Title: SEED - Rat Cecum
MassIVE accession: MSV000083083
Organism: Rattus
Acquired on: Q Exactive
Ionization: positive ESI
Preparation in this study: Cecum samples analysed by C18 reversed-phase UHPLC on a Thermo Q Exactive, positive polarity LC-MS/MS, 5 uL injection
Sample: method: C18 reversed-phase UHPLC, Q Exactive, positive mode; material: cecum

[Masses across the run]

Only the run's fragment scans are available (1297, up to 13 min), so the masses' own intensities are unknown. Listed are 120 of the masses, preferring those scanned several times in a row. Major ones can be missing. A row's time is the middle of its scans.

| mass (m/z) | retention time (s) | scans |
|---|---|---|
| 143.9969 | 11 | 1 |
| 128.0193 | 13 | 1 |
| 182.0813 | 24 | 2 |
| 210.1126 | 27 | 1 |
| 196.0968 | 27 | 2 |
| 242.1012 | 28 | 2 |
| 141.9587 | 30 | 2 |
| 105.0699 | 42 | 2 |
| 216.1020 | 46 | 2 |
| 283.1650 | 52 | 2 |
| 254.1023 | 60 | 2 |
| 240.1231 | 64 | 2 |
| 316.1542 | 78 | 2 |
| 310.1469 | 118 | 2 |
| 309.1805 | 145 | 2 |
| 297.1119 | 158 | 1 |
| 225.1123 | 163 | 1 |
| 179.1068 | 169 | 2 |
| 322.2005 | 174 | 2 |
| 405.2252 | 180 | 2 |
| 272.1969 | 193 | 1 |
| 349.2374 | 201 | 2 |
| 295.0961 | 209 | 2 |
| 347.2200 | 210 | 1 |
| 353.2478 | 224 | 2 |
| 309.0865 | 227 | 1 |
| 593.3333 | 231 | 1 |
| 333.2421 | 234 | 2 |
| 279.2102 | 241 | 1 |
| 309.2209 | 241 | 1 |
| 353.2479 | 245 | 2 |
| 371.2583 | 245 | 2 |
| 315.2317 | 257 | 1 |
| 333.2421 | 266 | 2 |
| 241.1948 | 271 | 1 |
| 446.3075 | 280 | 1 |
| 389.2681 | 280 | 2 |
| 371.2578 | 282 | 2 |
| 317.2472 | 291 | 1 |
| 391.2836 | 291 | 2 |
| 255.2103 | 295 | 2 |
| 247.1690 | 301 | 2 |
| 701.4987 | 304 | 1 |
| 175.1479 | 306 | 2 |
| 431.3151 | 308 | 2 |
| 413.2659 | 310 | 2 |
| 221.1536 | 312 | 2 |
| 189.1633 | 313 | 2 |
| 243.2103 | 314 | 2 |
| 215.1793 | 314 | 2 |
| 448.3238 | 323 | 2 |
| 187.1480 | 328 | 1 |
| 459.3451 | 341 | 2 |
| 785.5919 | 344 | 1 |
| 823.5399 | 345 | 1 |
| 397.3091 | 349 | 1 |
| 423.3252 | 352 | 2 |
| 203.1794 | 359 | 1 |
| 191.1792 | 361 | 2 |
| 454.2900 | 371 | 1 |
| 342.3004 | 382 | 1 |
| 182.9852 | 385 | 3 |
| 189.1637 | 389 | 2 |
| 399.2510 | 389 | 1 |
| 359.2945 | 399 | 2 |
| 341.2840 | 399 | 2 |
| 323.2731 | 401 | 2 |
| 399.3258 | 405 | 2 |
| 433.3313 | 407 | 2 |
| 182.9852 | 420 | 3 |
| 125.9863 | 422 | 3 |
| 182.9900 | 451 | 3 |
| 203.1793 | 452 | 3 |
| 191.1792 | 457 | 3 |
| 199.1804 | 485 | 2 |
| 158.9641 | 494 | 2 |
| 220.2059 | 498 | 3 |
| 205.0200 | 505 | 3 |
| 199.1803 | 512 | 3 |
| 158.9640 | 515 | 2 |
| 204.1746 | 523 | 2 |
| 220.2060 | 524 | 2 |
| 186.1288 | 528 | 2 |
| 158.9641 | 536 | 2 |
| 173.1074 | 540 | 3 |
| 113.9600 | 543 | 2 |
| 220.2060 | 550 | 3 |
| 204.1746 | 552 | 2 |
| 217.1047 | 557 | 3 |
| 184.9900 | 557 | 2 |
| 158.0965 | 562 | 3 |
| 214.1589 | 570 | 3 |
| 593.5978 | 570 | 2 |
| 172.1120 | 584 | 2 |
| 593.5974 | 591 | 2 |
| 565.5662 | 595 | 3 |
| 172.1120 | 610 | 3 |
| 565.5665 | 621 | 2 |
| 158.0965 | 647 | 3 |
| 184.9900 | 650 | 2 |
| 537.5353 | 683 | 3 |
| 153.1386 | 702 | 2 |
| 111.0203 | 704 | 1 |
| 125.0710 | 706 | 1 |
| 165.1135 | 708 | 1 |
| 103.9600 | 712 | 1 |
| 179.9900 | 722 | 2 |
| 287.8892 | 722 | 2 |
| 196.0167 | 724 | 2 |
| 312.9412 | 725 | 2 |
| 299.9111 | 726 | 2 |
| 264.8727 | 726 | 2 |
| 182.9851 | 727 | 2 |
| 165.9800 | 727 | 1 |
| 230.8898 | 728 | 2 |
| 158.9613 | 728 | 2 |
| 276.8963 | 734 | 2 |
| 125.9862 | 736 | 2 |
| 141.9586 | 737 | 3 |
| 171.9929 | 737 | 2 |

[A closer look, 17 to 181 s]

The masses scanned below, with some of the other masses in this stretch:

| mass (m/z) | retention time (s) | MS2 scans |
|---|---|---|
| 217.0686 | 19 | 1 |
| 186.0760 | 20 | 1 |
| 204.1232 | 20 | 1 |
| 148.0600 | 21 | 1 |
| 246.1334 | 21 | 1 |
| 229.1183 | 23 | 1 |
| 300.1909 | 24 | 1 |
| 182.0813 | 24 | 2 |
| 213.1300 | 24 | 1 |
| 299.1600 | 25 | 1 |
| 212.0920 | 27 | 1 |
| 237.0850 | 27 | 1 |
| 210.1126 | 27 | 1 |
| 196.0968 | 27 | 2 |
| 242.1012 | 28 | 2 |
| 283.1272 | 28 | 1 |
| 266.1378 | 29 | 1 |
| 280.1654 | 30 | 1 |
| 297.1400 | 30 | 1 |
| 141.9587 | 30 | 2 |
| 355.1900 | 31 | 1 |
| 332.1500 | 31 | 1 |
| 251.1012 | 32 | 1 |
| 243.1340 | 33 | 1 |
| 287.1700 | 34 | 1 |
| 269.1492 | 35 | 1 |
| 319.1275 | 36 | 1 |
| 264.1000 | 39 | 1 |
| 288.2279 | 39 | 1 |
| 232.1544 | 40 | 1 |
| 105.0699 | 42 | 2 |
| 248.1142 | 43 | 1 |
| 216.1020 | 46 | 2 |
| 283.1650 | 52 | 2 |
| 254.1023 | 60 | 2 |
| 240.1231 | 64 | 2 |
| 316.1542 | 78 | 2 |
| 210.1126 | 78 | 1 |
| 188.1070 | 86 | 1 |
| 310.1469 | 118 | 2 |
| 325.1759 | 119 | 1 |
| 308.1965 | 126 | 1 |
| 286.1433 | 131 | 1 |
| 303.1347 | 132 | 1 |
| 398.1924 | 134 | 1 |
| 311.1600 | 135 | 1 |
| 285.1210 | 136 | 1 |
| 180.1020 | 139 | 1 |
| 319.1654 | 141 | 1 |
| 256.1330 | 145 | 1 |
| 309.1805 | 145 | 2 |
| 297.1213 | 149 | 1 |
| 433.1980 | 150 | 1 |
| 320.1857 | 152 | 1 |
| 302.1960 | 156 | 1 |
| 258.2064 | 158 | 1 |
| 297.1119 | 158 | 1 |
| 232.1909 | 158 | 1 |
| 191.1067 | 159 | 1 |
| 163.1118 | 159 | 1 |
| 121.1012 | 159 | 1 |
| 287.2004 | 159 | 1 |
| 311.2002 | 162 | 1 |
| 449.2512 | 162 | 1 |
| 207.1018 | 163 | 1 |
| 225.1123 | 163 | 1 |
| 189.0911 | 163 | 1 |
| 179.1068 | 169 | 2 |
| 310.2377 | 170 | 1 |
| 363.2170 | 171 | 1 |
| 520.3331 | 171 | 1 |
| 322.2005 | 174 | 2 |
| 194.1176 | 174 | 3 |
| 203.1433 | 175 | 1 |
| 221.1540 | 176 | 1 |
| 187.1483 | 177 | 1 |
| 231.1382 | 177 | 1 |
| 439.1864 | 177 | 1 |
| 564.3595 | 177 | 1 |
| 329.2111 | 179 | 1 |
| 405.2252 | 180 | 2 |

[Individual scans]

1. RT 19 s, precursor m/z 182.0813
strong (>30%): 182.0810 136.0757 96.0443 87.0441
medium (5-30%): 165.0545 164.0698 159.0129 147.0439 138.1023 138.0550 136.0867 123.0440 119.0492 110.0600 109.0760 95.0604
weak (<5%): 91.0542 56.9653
[M+H]+ of C9H11NO3; best candidate, uncertain: Tyrosine, NC(Cc1ccc(O)cc1)C(=O)O.
Annotated peaks: 87.0441 C4H7O2+ loss of C5H5NO; 91.0542 C7H7+ loss of C2H5NO3; 96.0443 C5H6NO+ loss of C4H6O2; 110.0600 C6H8NO+ loss of C3H4O2; 119.0492 C8H7O+ loss of CH5NO2; 123.0440 C7H7O2+ loss of C2H5NO; 136.0757 C8H10NO+ loss of CH2O2; 138.0550 C7H8NO2+ loss of C2H4O; 147.0439 C9H7O2+ loss of H2O + NH3; 164.0698 C9H10NO2+ loss of H2O; 165.0545 C9H9O3+ loss of NH3; 182.0810 C9H12NO3+ (precursor)
Ranked candidates for C9H11NO3 [M+H]+: 0.64 Tyrosine, NC(Cc1ccc(O)cc1)C(=O)O; 0.36 none of these

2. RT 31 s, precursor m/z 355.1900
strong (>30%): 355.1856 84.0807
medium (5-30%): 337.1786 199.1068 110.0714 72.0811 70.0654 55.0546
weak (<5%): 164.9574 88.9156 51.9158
Losses from the precursor: H2O to 337.1786. Small ions: 84.0807 C5H10N+, 72.0811 C4H10N+, 70.0654 C4H8N+, 55.0546 C4H7+.

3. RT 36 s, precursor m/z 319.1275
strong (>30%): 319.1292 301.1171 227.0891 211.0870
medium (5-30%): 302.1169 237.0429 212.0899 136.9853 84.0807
C16H19N2O5+; most likely C16H18N2O5 as [M+H]+. No structure assigned.
Annotated peaks: 84.0807 C5H10N+; 211.0870 C13H11N2O+; 301.1171 C16H17N2O4+ loss of H2O; 319.1292 C16H19N2O5+ (precursor)
Ranked candidates for C16H18N2O5 [M+H]+: 0.11 1-(9H-pyrido[3,4-b]indol-1-yl)pentane-1,2,3,4,5-pentol, OCC(O)C(O)C(O)C(O)c1nccc2c1[nH]c1ccccc12 (in silico); 0.06 OCc1cc2c([nH]c3ccccc32)c(C(O)C(O)C(O)CO)n1; 0.04 1-(1H-perimidin-2-yl)pentane-1,2,3,4,5-pentol, OCC(O)C(O)C(O)C(O)C1=Nc2cccc3cccc(c23)N1; 0.79 none of these

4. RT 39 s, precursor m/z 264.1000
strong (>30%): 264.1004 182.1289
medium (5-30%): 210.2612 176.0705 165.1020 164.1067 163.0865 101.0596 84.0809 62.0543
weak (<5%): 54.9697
Small ions: 101.0596 C5H9O2+, 84.0809 C5H10N+.

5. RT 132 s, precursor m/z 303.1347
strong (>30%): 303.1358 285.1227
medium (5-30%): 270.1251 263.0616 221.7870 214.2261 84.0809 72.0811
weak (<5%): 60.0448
Formula candidates: C16H19N2O4+ 0.68. Top candidate: [M+H]+ of C16H18N2O4. Assuming C16H19N2O4+: fragments: 285.1227 C16H17N2O3+, 84.0809 C5H10N+, 72.0811 C4H10N+, 60.0448 C2H6NO+.

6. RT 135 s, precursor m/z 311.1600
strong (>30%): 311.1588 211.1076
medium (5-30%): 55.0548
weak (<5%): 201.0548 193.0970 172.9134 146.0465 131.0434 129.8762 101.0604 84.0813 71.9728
Tentative composition C15H23N2O5+. This scan alone may not settle the call.
Annotated peaks: 55.0548 C4H7+; 84.0813 C5H10N+; 101.0604 C5H9O2+; 193.0970 C10H13N2O2+; 201.0548 C12H9O3+; 211.1076 C10H15N2O3+; 311.1588 C15H23N2O5+ (precursor)

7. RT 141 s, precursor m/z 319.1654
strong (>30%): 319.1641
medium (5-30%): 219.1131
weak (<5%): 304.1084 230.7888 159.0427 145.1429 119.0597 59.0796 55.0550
C17H23N2O4+; most likely C17H22N2O4 as [M+H]+. No structure assigned. This scan alone may not settle the call.
Annotated peaks: 55.0550 C4H7+; 119.0597 C7H7N2+; 219.1131 C12H15N2O2+; 319.1641 C17H23N2O4+ (precursor)

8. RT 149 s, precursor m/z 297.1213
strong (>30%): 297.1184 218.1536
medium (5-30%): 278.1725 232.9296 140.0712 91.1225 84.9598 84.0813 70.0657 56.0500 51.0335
Small ions: 140.0712 C7H10NO2+, 84.0813 C5H10N+, 70.0657 C4H8N+, 56.0500 C3H6N+.

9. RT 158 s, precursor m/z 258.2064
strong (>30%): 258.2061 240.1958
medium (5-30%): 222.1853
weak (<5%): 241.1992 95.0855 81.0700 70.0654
C14H28NO3+; most likely C14H27NO3 as [M+H]+. No structure assigned.
Annotated peaks: 70.0654 C4H8N+; 95.0855 C7H11+; 222.1853 C14H24NO+ loss of 2 H2O; 240.1958 C14H26NO2+ loss of H2O; 258.2061 C14H28NO3+ (precursor)
Ranked candidates for C14H27NO3 [M+H]+: 0.21 CC1NC(CCCCCCCC(=O)O)CCC1O; 0.79 none of these

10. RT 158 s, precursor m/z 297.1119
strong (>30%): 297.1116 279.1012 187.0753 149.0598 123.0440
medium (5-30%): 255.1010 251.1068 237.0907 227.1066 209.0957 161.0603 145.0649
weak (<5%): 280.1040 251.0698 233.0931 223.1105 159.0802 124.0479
Ion formula C18H17O4+; adduct and structure open.
Annotated peaks: 123.0440 C7H7O2+; 145.0649 C10H9O+; 149.0598 C9H9O2+; 161.0603 C10H9O2+; 187.0753 C12H11O2+; 209.0957 C15H13O+ loss of C3H4O3; 227.1066 C15H15O2+ loss of C3H2O2; 237.0907 C16H13O2+ loss of C2H4O2; 251.1068 C17H15O2+ loss of CH2O2; 255.1010 C16H15O3+ loss of C2H2O; 279.1012 C18H15O3+ loss of H2O; 297.1116 C18H17O4+ (precursor)

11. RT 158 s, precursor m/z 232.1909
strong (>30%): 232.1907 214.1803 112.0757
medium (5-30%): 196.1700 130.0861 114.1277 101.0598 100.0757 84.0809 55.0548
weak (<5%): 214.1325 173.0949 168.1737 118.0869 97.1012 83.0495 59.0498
C12H26NO3+; most likely C12H25NO3 as [M+H]+. No structure assigned.
Annotated peaks: 55.0548 C4H7+; 83.0495 C5H7O+; 84.0809 C5H10N+; 97.1012 C7H13+; 100.0757 C5H10NO+; 101.0598 C5H9O2+; 112.0757 C6H10NO+; 114.1277 C7H16N+; 130.0861 C6H12NO2+; 196.1700 C12H22NO+ loss of 2 H2O; 214.1803 C12H24NO2+ loss of H2O; 232.1907 C12H26NO3+ (precursor)

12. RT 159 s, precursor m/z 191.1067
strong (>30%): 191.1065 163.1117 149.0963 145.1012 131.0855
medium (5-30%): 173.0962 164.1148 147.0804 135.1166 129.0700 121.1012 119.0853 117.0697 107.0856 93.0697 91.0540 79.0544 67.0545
Ion formula C12H15O2+; adduct and structure open.
Annotated peaks: 67.0545 C5H7+; 79.0544 C6H7+; 91.0540 C7H7+; 93.0697 C7H9+ loss of C5H6O2; 107.0856 C8H11+ loss of C4H4O2; 117.0697 C9H9+ loss of C3H6O2; 119.0853 C9H11+ loss of C3H4O2; 121.1012 C9H13+ loss of C3H2O2; 129.0700 C10H9+ loss of C2H6O2; 131.0855 C10H11+ loss of C2H4O2; 135.1166 C10H15+ loss of C2O2; 145.1012 C11H13+ loss of CH2O2; 147.0804 C10H11O+ loss of C2H4O; 149.0963 C10H13O+ loss of C2H2O; 163.1117 C11H15O+ loss of CO; 173.0962 C12H13O+ loss of H2O; 191.1065 C12H15O2+ (precursor)

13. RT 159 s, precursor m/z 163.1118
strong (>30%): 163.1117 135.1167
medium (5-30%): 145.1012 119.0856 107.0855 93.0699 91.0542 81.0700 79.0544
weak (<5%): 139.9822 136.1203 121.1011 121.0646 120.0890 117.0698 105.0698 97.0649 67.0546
Ion formula C11H15O+; adduct and structure open.
Annotated peaks: 67.0546 C5H7+ loss of C6H8O; 79.0544 C6H7+ loss of C5H8O; 81.0700 C6H9+ loss of C5H6O; 91.0542 C7H7+ loss of C4H8O; 93.0699 C7H9+ loss of C4H6O; 97.0649 C6H9O+ loss of C5H6; 105.0698 C8H9+ loss of C3H6O; 107.0855 C8H11+ loss of C3H4O; 117.0698 C9H9+ loss of C2H6O; 119.0856 C9H11+ loss of C2H4O; 121.0646 C8H9O+ loss of C3H6; 121.1011 C9H13+ loss of C2H2O; 135.1167 C10H15+ loss of CO; 145.1012 C11H13+ loss of H2O; 163.1117 C11H15O+ (precursor)

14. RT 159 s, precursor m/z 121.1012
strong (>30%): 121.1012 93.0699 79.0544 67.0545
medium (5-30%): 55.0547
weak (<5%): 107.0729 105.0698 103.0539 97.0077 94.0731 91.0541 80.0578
Ion formula C9H13+; adduct and structure open.
Annotated peaks: 55.0547 C4H7+ loss of C5H6; 67.0545 C5H7+ loss of C4H6; 79.0544 C6H7+ loss of C3H6; 91.0541 C7H7+ loss of C2H6; 93.0699 C7H9+ loss of C2H4; 121.1012 C9H13+ (precursor)

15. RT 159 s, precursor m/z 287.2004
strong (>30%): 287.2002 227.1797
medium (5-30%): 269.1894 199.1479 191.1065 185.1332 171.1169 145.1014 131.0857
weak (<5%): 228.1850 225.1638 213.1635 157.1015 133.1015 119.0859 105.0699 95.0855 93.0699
Ion formula C19H27O2+; adduct and structure open.
Annotated peaks: 93.0699 C7H9+; 95.0855 C7H11+; 105.0699 C8H9+; 119.0859 C9H11+; 131.0857 C10H11+; 133.1015 C10H13+; 145.1014 C11H13+; 157.1015 C12H13+; 171.1169 C13H15+; 185.1332 C14H17+; 191.1065 C12H15O2+ loss of C7H12; 199.1479 C15H19+ loss of C4H8O2; 213.1635 C16H21+ loss of C3H6O2; 225.1638 C17H21+ loss of C2H6O2; 227.1797 C17H23+ loss of C2H4O2; 269.1894 C19H25O+ loss of H2O; 287.2002 C19H27O2+ (precursor)

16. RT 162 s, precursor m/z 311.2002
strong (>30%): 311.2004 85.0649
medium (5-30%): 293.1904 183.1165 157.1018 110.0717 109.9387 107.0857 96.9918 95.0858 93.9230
Ion formula C21H27O2+; adduct and structure open.
Annotated peaks: 85.0649 C5H9O+; 95.0858 C7H11+; 107.0857 C8H11+; 157.1018 C12H13+; 183.1165 C14H15+; 293.1904 C21H25O+ loss of H2O; 311.2004 C21H27O2+ (precursor)
Ranked candidates: 0.19 CC(=O)C1CCC2C3C=CC4=CC(=O)C=CC4(C)C3CCC12C as [M+H]+; 0.11 6-Ketoprogesterone, CC(=O)C1CCC2C3CC(=O)C4=CC(=O)CCC4(C)C3CCC12C as [M+H-H2O]+; 0.08 CC(=O)C1CCC2C3C=CC4=CC(=O)C(O)CC4(C)C3CCC12C as [M+H-H2O]+; 0.05 CC(=O)C1CCC2C3C=CC4=CC(=O)CCC4(C)C3C(O)CC12C as [M+H-H2O]+; 0.57 none of these

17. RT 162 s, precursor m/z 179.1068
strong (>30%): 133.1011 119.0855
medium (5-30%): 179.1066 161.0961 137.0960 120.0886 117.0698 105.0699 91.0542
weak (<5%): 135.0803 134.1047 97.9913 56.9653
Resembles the [M+H-H2O]+ spectrum of 3-hydroxy-4,6-nonadienoic acid (CCC=CC=CC(O)CC(=O)O, m/z 153.0910); the precursor differs by +C2H2. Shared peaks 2, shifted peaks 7. That gives C11H15O2+. Most simply C2H2 more (two carbons and a double bond), position undetermined. Treat the relationship as a lead only.
Annotated peaks: 91.0542 C7H7+ loss of C4H8O2; 105.0699 C8H9+ loss of C3H6O2; 117.0698 C9H9+ loss of C2H6O2; 119.0855 C9H11+ loss of C2H4O2; 133.1011 C10H13+ loss of CH2O2; 135.0803 C9H11O+ loss of C2H4O; 137.0960 C9H13O+ loss of C2H2O; 161.0961 C11H13O+ loss of H2O; 179.1066 C11H15O2+ (precursor)

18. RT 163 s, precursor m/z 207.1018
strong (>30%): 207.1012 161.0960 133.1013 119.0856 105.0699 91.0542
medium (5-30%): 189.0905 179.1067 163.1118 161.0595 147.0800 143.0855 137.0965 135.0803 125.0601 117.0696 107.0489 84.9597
Ion formula C12H15O3+; adduct and structure open.
Annotated peaks: 91.0542 C7H7+; 105.0699 C8H9+; 107.0489 C7H7O+; 117.0696 C9H9+ loss of C3H6O3; 119.0856 C9H11+ loss of C3H4O3; 125.0601 C7H9O2+ loss of C5H6O; 133.1013 C10H13+ loss of C2H2O3; 135.0803 C9H11O+ loss of C3H4O2; 137.0965 C9H13O+ loss of C3H2O2; 143.0855 C11H11+ loss of CH2O2 + H2O; 147.0800 C10H11O+ loss of C2H4O2; 161.0595 C10H9O2+ loss of C2H6O; 161.0960 C11H13O+ loss of CH2O2; 163.1118 C11H15O+ loss of CO2; 179.1067 C11H15O2+ loss of CO; 189.0905 C12H13O2+ loss of H2O; 207.1012 C12H15O3+ (precursor)
Ranked candidates for C12H14O3 [M+H]+: 0.08 4-methyl-2-oxatricyclo[6.3.1.04,12]dodec-7-ene-3,9-dione, CC12CCC=C3C(=O)CCC(OC1=O)C32; 0.08 3a,4,5,6,9,10-hexahydro-1H-benzo[d][1]benzofuran-2,8-dione, O=C1C=C2CCCC3OC(=O)CC23CC1; 0.06 CC12CCC(=O)C1C1(C=CC(=O)O1)CC2; 0.78 none of these

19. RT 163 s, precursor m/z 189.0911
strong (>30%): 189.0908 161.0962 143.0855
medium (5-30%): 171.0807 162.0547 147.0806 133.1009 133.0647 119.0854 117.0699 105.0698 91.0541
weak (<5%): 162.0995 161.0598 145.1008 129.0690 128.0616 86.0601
Ion formula C12H13O2+; adduct and structure open.
Annotated peaks: 91.0541 C7H7+ loss of C5H6O2; 105.0698 C8H9+ loss of C4H4O2; 117.0699 C9H9+ loss of C3H4O2; 119.0854 C9H11+ loss of C3H2O2; 133.0647 C9H9O+ loss of C3H4O; 133.1009 C10H13+ loss of C2O2; 143.0855 C11H11+ loss of CH2O2; 147.0806 C10H11O+ loss of C2H2O; 161.0962 C11H13O+ loss of CO; 171.0807 C12H11O+ loss of H2O; 189.0908 C12H13O2+ (precursor)

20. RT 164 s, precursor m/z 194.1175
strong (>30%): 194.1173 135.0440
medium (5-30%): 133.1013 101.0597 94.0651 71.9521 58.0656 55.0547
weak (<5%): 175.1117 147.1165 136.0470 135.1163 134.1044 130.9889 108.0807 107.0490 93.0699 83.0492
Ion formula C11H16NO2+; adduct and structure open.
Annotated peaks: 55.0547 C4H7+; 58.0656 C3H8N+; 83.0492 C5H7O+; 94.0651 C6H8N+; 101.0597 C5H9O2+ loss of C6H7N; 107.0490 C7H7O+ loss of C4H9NO; 108.0807 C7H10N+ loss of C4H6O2; 133.1013 C10H13+ loss of CH3NO2; 135.0440 C8H7O2+ loss of C3H9N; 194.1173 C11H16NO2+ (precursor)
Ranked candidates for C11H16NO2 [M]+: 0.18 (4-carboxyphenyl)methyl-trimethylazanium, C[N+](C)(C)Cc1ccc(C(=O)O)cc1; 0.04 (3-carboxyphenyl)methyl-trimethylazanium, C[N+](C)(C)Cc1cccc(C(=O)O)c1; 0.78 none of these

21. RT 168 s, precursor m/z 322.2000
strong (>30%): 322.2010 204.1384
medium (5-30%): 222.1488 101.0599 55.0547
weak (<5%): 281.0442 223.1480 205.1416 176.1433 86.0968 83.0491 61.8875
Ion formula C18H28NO4+; adduct and structure open.
Annotated peaks: 55.0547 C4H7+; 83.0491 C5H7O+; 86.0968 C5H12N+; 101.0599 C5H9O2+; 176.1433 C12H18N+; 204.1384 C13H18NO+; 222.1488 C13H20NO2+; 223.1480 C17H19+; 322.2010 C18H28NO4+ (precursor)

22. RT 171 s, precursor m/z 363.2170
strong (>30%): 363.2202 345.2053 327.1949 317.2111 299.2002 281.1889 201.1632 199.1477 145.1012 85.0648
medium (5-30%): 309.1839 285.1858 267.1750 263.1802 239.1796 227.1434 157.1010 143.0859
C21H31O5+; most likely C21H30O5 as [M+H]+. No structure assigned. Class: Steroids and steroid derivatives.
Annotated peaks: 85.0648 C5H9O+; 143.0859 C11H11+; 145.1012 C11H13+; 157.1010 C12H13+; 199.1477 C15H19+; 201.1632 C15H21+; 227.1434 C16H19O+; 239.1796 C18H23+; 263.1802 C20H23+; 267.1750 C19H23O+; 281.1889 C20H25O+; 285.1858 C19H25O2+ loss of C2H6O3; 299.2002 C20H27O2+ loss of CH2O2 + H2O; 309.1839 C21H25O2+ loss of 3 H2O; 317.2111 C20H29O3+ loss of CH2O2; 327.1949 C21H27O3+ loss of 2 H2O; 345.2053 C21H29O4+ loss of H2O; 363.2202 C21H31O5+ (precursor)
Ranked candidates for C21H30O5 [M+H]+: 0.10 5beta-Dihydroaldosterone, CC12CCC(=O)CC1CCC1C2C(O)CC2(C=O)C(C(=O)CO)CCC12; 0.05 CC(=O)C1CCC2C3CCC4CC(=O)CCC4(C)C3C(O)CC12C(=O)O; 0.85 none of these

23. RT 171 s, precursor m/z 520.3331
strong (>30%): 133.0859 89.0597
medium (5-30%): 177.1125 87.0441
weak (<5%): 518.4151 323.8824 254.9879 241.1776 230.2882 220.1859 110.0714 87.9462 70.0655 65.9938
C22H46O12, seen as [M+NH4]+; assigned to undecaethylene glycol, OCCOCCOCCOCCOCCOCCOCCOCCOCCOCCOCCO. Class: Organooxygen compounds.
Annotated peaks: 87.0441 C4H7O2+; 89.0597 C4H9O2+; 133.0859 C6H13O3+; 177.1125 C8H17O4+
Ranked candidates for C22H46O12 [M+NH4]+: 0.94 undecaethylene glycol, OCCOCCOCCOCCOCCOCCOCCOCCOCCOCCOCCO; 0.06 none of these

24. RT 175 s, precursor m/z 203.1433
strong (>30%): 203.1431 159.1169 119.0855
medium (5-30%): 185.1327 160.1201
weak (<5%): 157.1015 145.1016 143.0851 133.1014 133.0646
Ion formula C14H19O+; adduct and structure open. Possibly formed in the source.
Annotated peaks: 119.0855 C9H11+ loss of C5H8O; 133.0646 C9H9O+ loss of C5H10; 145.1016 C11H13+ loss of C3H6O; 157.1015 C12H13+ loss of C2H6O; 159.1169 C12H15+ loss of C2H4O; 185.1327 C14H17+ loss of H2O; 203.1431 C14H19O+ (precursor)

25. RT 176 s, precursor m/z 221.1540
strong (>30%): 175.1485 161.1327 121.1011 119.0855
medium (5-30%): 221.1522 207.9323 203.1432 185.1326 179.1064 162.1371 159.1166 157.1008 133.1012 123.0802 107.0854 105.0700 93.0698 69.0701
Ion formula C14H21O2+; adduct and structure open.
Annotated peaks: 69.0701 C5H9+; 93.0698 C7H9+; 105.0700 C8H9+; 107.0854 C8H11+; 119.0855 C9H11+; 121.1011 C9H13+; 123.0802 C8H11O+ loss of C6H10O; 133.1012 C10H13+ loss of C4H8O2; 157.1008 C12H13+; 159.1166 C12H15+ loss of C2H6O2; 161.1327 C12H17+ loss of C2H4O2; 175.1485 C13H19+ loss of CH2O2; 179.1064 C11H15O2+ loss of C3H6; 185.1326 C14H17+ loss of 2 H2O; 203.1432 C14H19O+ loss of H2O; 221.1522 C14H21O2+ (precursor)

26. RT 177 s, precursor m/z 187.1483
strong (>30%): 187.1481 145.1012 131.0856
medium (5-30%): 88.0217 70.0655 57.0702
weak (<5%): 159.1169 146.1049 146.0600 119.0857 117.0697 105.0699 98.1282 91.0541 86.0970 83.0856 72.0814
Ion formula C14H19+; adduct and structure open.
Annotated peaks: 57.0702 C4H9+; 91.0541 C7H7+ loss of C7H12; 131.0856 C10H11+ loss of C4H8; 145.1012 C11H13+ loss of C3H6; 159.1169 C12H15+ loss of C2H4; 187.1481 C14H19+ (precursor)

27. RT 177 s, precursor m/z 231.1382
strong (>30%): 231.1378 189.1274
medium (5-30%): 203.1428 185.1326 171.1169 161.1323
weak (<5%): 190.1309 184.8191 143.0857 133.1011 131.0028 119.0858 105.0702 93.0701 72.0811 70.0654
Ion formula C15H19O2+; adduct and structure open.
Annotated peaks: 119.0858 C9H11+; 143.0857 C11H11+ loss of C4H8O2; 161.1323 C12H17+ loss of C3H2O2; 171.1169 C13H15+ loss of C2H4O2; 185.1326 C14H17+ loss of CH2O2; 189.1274 C13H17O+ loss of C2H2O; 203.1428 C14H19O+ loss of CO; 231.1378 C15H19O2+ (precursor)

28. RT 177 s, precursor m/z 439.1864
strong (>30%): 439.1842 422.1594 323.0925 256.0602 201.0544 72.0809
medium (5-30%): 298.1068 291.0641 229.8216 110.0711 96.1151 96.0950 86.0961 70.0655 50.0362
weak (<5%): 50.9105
C24H27N2O6+; most likely C24H26N2O6 as [M+H]+. No structure assigned.
Annotated peaks: 70.0655 C4H8N+; 72.0809 C4H10N+; 86.0961 C5H12N+; 201.0544 C12H9O3+; 256.0602 C14H10NO4+; 291.0641 C18H11O4+; 298.1068 C17H16NO4+; 323.0925 C19H15O5+; 422.1594 C24H24NO6+ loss of NH3; 439.1842 C24H27N2O6+ (precursor)

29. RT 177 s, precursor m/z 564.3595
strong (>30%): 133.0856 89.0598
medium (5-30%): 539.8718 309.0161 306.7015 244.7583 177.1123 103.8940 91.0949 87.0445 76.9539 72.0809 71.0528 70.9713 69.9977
C24H50O13, seen as [M+NH4]+; assigned to dodecaethylene glycol, OCCOCCOCCOCCOCCOCCOCCOCCOCCOCCOCCOCCO. Class: Organooxygen compounds.
Annotated peaks: 87.0445 C4H7O2+; 89.0598 C4H9O2+; 133.0856 C6H13O3+; 177.1123 C8H17O4+
Ranked candidates for C24H50O13 [M+NH4]+: 0.93 dodecaethylene glycol, OCCOCCOCCOCCOCCOCCOCCOCCOCCOCCOCCOCCO; 0.07 none of these

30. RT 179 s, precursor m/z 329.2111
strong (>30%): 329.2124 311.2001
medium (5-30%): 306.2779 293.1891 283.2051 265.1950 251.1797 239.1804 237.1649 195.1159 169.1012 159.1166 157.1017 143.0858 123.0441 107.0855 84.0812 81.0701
Ion formula C21H29O3+; adduct and structure open.
Annotated peaks: 81.0701 C6H9+; 107.0855 C8H11+; 123.0441 C7H7O2+; 143.0858 C11H11+; 157.1017 C12H13+; 159.1166 C12H15+; 169.1012 C13H13+; 195.1159 C15H15+; 237.1649 C18H21+ loss of C3H8O3; 239.1804 C18H23+ loss of C3H6O3; 251.1797 C19H23+ loss of C2H6O3; 265.1950 C20H25+ loss of CH2O2 + H2O; 283.2051 C20H27O+ loss of CH2O2; 293.1891 C21H25O+ loss of 2 H2O; 311.2001 C21H27O2+ loss of H2O; 329.2124 C21H29O3+ (precursor)

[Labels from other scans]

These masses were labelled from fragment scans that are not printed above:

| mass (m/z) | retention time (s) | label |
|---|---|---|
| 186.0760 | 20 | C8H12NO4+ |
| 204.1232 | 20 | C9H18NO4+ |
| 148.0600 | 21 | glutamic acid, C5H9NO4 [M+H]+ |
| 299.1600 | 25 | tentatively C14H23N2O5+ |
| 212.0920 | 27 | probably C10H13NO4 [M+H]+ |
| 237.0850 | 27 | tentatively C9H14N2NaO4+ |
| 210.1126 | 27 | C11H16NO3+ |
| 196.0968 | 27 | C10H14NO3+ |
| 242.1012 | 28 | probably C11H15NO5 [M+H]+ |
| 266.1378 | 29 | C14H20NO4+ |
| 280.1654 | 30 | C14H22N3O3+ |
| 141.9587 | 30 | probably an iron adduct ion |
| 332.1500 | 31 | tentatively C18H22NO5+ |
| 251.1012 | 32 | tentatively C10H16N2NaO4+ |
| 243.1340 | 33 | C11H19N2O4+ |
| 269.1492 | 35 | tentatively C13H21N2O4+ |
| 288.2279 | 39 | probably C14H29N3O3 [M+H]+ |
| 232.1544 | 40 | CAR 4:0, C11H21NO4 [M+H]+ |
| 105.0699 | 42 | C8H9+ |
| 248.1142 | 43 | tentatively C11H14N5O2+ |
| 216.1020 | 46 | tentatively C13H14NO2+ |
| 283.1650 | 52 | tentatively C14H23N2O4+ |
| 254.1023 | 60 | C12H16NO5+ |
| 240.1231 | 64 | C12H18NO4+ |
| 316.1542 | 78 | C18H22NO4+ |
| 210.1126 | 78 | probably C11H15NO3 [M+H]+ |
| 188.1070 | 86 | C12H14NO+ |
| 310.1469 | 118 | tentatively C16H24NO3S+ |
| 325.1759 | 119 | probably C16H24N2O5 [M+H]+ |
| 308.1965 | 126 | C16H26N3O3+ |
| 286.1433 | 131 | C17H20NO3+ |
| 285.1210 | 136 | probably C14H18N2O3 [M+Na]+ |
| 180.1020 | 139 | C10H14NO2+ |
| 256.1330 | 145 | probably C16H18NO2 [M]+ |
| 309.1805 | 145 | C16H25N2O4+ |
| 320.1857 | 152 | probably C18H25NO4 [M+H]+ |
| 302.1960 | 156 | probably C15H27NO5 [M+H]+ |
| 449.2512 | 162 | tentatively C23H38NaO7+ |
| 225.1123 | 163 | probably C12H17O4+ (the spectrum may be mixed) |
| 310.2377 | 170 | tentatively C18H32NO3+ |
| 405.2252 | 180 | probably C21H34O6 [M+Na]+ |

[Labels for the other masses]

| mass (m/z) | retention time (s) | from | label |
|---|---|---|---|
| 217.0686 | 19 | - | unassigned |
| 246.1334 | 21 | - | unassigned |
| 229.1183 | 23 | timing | probably [M+NH4]+ of the molecule that gives 212.0920 (C10H13NO4) |
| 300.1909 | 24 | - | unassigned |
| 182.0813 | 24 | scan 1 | tentatively Tyrosine, C9H11NO3 [M+H]+ |
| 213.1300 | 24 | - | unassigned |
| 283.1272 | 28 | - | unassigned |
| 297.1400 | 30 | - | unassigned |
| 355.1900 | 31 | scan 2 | unassigned |
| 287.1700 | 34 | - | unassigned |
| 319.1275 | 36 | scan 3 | probably C16H18N2O5 [M+H]+ |
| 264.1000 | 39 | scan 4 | unassigned |
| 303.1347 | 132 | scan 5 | unassigned |
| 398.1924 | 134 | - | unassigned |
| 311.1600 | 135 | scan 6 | tentatively C15H23N2O5+ |
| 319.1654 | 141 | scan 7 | probably C17H22N2O4 [M+H]+ |
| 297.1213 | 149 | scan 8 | unassigned |
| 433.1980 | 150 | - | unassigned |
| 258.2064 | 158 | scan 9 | probably C14H27NO3 [M+H]+ |
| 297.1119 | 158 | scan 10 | C18H17O4+ |
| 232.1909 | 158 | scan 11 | probably C12H25NO3 [M+H]+ |
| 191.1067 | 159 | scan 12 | C12H15O2+ |
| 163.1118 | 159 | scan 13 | C11H15O+ |
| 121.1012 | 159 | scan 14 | C9H13+ |
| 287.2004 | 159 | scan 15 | C19H27O2+ |
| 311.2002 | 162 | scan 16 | C21H27O2+ |
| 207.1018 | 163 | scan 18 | C12H15O3+ |
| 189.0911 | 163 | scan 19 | C12H13O2+ |
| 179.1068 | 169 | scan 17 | C11H15O2+ |
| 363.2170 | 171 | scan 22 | probably C21H30O5 [M+H]+ |
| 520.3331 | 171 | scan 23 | undecaethylene glycol, C22H46O12 [M+NH4]+, usually a lab contaminant |
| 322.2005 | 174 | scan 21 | C18H28NO4+ |
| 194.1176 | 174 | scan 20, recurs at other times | C11H16NO2+ (perhaps background, or a peak's tail) |
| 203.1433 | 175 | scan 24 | C14H19O+ |
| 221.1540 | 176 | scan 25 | C14H21O2+ |
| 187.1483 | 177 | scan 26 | C14H19+ |
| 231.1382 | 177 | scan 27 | C15H19O2+ |
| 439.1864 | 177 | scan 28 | probably C24H26N2O6 [M+H]+ |
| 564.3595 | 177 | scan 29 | dodecaethylene glycol, C24H50O13 [M+NH4]+, usually a lab contaminant |
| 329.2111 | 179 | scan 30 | C21H29O3+ |

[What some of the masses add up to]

- At 27 s, 2 masses probably come from one molecule, C10H13NO4: 212.0920 [M+H]+ and 229.1183 [M+NH4]+.